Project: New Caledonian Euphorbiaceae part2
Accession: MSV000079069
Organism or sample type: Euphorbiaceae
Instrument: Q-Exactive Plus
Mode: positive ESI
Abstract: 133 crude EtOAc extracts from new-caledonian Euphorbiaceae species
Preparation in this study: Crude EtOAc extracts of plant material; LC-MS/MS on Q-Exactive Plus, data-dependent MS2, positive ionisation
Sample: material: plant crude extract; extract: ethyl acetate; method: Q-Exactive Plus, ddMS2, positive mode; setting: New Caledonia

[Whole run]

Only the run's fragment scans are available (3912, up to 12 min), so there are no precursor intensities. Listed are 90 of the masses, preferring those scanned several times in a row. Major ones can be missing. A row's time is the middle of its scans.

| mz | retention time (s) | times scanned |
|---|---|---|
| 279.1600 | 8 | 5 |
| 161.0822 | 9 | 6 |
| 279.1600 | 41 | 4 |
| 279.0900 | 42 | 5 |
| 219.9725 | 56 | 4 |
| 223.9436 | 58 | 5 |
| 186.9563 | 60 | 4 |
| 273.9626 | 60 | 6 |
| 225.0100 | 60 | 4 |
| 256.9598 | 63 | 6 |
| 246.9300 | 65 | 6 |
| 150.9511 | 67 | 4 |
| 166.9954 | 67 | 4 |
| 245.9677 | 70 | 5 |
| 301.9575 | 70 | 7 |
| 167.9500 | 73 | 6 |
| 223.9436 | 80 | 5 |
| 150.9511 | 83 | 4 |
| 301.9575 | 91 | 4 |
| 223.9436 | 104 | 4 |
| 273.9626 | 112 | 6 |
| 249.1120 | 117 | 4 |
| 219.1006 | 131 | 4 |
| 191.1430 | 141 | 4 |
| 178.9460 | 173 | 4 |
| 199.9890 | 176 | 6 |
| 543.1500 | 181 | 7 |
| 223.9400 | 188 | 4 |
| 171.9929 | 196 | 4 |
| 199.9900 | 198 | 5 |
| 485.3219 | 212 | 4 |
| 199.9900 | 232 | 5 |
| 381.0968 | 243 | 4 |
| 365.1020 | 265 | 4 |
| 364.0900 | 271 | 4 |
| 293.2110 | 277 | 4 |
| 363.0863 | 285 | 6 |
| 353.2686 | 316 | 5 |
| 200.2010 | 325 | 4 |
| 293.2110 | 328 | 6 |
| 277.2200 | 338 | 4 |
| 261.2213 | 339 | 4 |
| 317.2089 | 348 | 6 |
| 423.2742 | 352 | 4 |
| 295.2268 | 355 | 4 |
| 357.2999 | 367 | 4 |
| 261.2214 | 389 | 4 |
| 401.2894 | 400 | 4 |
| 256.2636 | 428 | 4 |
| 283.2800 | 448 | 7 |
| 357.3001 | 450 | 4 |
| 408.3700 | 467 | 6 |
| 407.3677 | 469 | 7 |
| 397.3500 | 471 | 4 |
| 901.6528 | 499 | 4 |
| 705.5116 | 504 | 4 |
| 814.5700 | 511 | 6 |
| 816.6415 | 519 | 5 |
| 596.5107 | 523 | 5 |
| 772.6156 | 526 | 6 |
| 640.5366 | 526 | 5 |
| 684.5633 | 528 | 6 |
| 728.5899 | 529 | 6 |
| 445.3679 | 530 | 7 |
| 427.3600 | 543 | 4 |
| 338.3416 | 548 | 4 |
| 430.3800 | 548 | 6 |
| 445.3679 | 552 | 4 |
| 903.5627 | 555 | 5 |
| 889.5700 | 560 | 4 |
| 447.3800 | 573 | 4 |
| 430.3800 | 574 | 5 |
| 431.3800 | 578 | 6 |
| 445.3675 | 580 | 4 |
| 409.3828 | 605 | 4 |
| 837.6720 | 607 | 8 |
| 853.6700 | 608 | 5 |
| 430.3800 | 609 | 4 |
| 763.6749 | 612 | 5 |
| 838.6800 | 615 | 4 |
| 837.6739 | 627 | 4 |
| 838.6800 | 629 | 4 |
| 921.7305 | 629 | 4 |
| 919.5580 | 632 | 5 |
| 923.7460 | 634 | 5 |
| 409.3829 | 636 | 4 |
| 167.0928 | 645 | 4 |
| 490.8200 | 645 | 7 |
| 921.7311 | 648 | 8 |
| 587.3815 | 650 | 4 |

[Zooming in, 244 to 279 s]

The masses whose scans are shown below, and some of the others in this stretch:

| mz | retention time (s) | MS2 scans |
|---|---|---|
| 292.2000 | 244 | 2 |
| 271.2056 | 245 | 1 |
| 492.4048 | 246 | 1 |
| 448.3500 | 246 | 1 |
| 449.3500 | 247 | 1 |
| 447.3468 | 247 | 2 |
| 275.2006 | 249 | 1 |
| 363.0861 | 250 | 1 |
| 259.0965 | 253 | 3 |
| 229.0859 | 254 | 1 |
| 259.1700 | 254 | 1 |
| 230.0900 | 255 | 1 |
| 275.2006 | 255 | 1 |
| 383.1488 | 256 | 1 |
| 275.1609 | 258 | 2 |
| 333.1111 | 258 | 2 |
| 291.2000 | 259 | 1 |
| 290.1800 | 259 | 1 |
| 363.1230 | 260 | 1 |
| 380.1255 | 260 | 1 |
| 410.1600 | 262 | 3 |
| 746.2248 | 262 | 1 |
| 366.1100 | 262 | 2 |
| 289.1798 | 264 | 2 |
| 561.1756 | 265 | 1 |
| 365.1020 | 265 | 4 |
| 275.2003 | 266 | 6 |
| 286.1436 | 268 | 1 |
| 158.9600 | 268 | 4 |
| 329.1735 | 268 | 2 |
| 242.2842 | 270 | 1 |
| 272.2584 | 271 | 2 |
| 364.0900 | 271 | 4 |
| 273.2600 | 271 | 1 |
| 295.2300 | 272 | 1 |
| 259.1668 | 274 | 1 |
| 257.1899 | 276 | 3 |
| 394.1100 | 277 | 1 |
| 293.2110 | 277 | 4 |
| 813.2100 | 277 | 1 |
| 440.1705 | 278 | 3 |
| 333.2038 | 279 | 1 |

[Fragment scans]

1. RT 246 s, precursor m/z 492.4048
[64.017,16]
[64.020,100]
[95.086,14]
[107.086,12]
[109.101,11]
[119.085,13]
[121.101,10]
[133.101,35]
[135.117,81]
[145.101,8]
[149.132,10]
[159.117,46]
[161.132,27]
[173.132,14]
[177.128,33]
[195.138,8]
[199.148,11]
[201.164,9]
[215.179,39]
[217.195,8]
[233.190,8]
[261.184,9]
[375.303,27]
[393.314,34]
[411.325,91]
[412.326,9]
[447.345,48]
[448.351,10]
By mass alone: 173.132 C13H17+, 161.132 C12H17+, 159.117 C12H15+, 135.117 C10H15+, 133.101 C10H13+.

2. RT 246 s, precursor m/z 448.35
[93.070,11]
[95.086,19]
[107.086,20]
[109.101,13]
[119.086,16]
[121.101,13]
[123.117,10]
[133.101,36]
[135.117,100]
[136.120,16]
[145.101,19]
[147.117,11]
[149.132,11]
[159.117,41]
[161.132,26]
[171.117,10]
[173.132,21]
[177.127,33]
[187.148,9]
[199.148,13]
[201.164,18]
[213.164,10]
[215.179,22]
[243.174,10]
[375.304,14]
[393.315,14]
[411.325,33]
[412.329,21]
Ion formula probably C28H47O4+. What was isolated is the M+1 isotope of that ion.

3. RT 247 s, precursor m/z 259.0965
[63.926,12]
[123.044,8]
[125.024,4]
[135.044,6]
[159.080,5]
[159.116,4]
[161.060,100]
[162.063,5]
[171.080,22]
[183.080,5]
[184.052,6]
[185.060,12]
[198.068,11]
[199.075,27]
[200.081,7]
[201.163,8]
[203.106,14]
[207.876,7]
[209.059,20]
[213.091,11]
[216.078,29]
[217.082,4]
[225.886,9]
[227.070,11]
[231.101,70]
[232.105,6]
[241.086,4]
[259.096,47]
Level 2: Yangonin | C15H14O4 | [M+H]+ | COc1ccc(C=Cc2cc(OC)cc(=O)o2)cc1 No standard was run, so an isomer is possible.

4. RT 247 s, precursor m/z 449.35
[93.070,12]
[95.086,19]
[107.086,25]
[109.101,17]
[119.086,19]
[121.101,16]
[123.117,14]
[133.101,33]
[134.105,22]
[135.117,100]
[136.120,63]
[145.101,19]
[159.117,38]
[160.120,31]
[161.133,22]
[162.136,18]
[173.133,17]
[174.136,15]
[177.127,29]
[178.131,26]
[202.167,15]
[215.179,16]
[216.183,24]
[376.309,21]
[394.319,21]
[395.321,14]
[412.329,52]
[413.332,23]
By mass alone: 161.133 C12H17+, 159.117 C12H15+, 135.117 C10H15+, 133.101 C10H13+, 107.086 C8H11+.

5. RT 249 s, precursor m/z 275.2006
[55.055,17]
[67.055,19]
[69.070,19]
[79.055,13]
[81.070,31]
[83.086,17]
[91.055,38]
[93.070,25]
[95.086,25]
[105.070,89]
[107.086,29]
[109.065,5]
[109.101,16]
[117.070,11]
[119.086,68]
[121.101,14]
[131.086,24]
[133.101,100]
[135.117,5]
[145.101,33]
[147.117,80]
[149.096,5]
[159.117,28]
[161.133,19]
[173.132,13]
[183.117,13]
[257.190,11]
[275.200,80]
Lipid FA 18:4;O (C18H28O3, [M+H-H2O]+), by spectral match.

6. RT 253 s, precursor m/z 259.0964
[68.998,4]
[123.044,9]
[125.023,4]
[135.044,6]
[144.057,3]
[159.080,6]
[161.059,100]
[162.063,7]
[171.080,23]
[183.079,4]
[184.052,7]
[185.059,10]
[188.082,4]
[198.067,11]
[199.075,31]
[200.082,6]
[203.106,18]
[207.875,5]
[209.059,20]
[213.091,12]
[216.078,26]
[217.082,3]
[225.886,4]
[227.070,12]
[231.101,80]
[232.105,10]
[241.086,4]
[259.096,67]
[M+H]+ of Yangonin (C15H14O4); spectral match. COc1ccc(C=Cc2cc(OC)cc(=O)o2)cc1

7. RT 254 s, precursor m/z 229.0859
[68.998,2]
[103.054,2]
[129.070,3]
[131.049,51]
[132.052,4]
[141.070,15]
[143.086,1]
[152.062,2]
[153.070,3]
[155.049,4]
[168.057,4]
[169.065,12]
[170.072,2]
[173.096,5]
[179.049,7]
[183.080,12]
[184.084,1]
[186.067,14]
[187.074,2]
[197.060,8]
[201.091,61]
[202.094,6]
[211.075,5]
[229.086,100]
[M+H]+ of Desmethoxyyangonin (C14H12O3); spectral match. COc1cc(C=Cc2ccccc2)oc(=O)c1

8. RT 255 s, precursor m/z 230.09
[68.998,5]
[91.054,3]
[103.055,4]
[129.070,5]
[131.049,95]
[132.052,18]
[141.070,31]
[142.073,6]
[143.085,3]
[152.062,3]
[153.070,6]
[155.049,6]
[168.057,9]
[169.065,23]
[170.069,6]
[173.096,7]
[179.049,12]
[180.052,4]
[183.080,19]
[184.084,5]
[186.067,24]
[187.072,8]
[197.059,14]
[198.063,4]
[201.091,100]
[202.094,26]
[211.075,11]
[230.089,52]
Likely Desmethoxyyangonin, COc1cc(C=Cc2ccccc2)oc(=O)c1 (C14H12O3, [M+H]+). What was isolated is the M+1 isotope of that ion.

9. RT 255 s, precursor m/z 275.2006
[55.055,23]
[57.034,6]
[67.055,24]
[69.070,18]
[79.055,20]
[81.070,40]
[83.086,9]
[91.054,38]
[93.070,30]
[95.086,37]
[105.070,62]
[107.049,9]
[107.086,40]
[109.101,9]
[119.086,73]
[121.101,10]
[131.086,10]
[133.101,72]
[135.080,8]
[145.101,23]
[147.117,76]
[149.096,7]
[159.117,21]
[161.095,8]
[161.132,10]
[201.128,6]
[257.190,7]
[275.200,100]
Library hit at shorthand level: FA 18:4;O | C18H28O3 | [M+H-H2O]+. Only the carbons, unsaturation and extra oxygens of the chain are known.

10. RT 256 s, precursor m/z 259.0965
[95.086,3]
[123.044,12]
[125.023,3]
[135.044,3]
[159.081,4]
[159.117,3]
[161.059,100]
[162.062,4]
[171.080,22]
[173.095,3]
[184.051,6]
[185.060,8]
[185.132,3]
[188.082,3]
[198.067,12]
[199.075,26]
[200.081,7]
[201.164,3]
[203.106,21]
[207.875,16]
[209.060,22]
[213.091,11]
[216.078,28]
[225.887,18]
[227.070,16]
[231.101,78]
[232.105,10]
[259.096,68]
Losses: CO (carbon monoxide) to 231.101. C15H14O4, seen as [M+H]+. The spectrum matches Yangonin, COc1ccc(C=Cc2cc(OC)cc(=O)o2)cc1 (MSI level 2). Isomers are not excluded.

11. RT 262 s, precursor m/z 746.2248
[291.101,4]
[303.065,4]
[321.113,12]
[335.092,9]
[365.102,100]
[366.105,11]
No annotation.

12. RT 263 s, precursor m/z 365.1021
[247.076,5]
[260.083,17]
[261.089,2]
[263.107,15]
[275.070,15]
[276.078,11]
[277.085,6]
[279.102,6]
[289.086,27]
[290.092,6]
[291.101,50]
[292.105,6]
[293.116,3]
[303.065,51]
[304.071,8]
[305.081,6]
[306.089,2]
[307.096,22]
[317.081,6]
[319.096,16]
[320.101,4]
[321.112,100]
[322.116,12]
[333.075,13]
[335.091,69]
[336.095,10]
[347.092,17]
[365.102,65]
Putatively Justicidin B (C21H16O6, [M+H]+): COc1cc2cc3c(c(-c4ccc5c(c4)OCO5)c2cc1OC)C(=O)OC3 Isomers are not excluded.

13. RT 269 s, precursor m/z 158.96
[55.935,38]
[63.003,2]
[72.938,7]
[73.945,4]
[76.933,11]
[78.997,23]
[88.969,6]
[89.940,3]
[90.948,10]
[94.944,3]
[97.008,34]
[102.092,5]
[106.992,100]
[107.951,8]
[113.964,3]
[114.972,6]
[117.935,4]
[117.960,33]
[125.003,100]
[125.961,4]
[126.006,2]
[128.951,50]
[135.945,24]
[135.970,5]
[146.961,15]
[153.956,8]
Probably not a sample metabolite as such: calcium adduct ion, CaC4H2NO2Na+.

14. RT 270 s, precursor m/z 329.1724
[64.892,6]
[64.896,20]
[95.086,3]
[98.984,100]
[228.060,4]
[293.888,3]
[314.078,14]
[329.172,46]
Not annotated.

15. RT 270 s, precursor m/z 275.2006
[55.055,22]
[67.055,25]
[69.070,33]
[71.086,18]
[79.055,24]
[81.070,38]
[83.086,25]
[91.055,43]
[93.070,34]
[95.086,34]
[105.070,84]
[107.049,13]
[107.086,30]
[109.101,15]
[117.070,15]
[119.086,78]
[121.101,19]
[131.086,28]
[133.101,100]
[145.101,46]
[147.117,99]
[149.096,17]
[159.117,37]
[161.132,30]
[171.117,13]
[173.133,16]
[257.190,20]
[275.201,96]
Assigned ions: 147.117 C11H15+, 133.101 C10H13+, 119.086 C9H11+, 105.070 C8H9+. C18H28O3, seen as [M+H-H2O]+: FA 18:4;O.

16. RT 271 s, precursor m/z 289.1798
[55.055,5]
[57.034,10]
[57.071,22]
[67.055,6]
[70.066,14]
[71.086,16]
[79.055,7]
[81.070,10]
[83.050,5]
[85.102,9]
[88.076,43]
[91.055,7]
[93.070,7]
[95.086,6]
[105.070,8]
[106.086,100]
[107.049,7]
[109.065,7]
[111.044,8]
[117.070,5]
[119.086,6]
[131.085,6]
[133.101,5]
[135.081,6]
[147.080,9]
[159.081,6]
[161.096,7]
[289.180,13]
By mass alone: 88.076 C4H10NO+, 81.070 C6H9+, 71.086 C5H11+, 70.066 C4H8N+, 57.071 C4H9+.

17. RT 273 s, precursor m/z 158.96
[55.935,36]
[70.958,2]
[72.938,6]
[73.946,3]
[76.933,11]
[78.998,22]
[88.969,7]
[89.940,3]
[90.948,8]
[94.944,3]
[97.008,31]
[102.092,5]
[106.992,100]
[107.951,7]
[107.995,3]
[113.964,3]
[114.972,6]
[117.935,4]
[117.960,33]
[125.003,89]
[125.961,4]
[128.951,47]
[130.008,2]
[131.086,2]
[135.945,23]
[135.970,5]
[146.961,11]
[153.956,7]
Probably not a sample metabolite as such: calcium adduct ion, CaC4H2NO2Na+.

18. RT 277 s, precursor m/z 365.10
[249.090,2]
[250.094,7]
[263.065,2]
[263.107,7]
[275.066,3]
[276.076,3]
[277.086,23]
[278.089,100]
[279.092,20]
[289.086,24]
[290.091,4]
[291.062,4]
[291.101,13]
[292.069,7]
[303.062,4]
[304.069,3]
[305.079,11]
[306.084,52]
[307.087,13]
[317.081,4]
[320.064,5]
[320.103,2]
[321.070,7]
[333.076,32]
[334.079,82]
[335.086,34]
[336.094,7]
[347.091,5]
Not annotated.

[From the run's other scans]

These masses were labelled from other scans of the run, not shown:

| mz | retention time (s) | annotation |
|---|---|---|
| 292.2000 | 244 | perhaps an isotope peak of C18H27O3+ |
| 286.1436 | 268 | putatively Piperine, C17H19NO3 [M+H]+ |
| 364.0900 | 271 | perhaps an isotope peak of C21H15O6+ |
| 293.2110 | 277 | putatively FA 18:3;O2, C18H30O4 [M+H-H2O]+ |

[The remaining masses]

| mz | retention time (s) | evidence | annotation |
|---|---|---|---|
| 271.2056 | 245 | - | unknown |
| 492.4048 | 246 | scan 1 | unknown |
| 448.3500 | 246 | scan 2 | perhaps an isotope peak of C28H47O4+ |
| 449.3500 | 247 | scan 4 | unknown |
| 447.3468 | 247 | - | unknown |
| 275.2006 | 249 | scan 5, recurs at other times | putatively FA 18:4;O, C18H28O3 [M+H-H2O]+ (perhaps background, or a peak's tail) |
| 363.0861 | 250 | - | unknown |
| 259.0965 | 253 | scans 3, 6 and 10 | putatively Yangonin, C15H14O4 [M+H]+ |
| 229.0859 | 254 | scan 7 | putatively Desmethoxyyangonin, C14H12O3 [M+H]+ |
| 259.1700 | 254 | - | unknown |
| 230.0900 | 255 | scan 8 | perhaps an isotope peak of C14H13O3+ |
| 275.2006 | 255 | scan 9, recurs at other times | putatively FA 18:4;O, C18H28O3 [M+H-H2O]+ (perhaps background, or a peak's tail) |
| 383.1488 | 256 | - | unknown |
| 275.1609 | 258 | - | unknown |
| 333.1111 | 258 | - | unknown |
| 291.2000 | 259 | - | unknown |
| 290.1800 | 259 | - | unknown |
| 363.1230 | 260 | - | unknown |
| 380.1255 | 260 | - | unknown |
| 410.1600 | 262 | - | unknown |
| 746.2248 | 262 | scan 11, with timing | probably [2M+NH4]+ of the molecule that gives 365.1020 (putatively Justicidin B) |
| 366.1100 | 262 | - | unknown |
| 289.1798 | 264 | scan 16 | unknown |
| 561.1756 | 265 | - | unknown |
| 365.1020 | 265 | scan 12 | putatively Justicidin B, C21H16O6 [M+H]+ |
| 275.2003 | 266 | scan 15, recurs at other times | putatively FA 18:4;O, C18H28O3 [M+H-H2O]+ (perhaps background, or a peak's tail) |
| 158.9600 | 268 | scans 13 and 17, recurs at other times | probably a calcium adduct ion (perhaps background, or a peak's tail) |
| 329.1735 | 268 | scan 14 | unknown |
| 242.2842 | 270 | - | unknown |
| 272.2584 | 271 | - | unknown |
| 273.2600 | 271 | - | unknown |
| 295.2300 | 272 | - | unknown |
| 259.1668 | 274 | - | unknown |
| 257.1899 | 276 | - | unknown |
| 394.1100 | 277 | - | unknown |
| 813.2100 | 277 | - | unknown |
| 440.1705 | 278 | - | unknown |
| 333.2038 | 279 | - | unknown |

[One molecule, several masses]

- At 265 s, 2 masses probably come from one molecule, putatively Justicidin B (C21H16O6): 365.1020 [M+H]+ and 746.2248 [2M+NH4]+.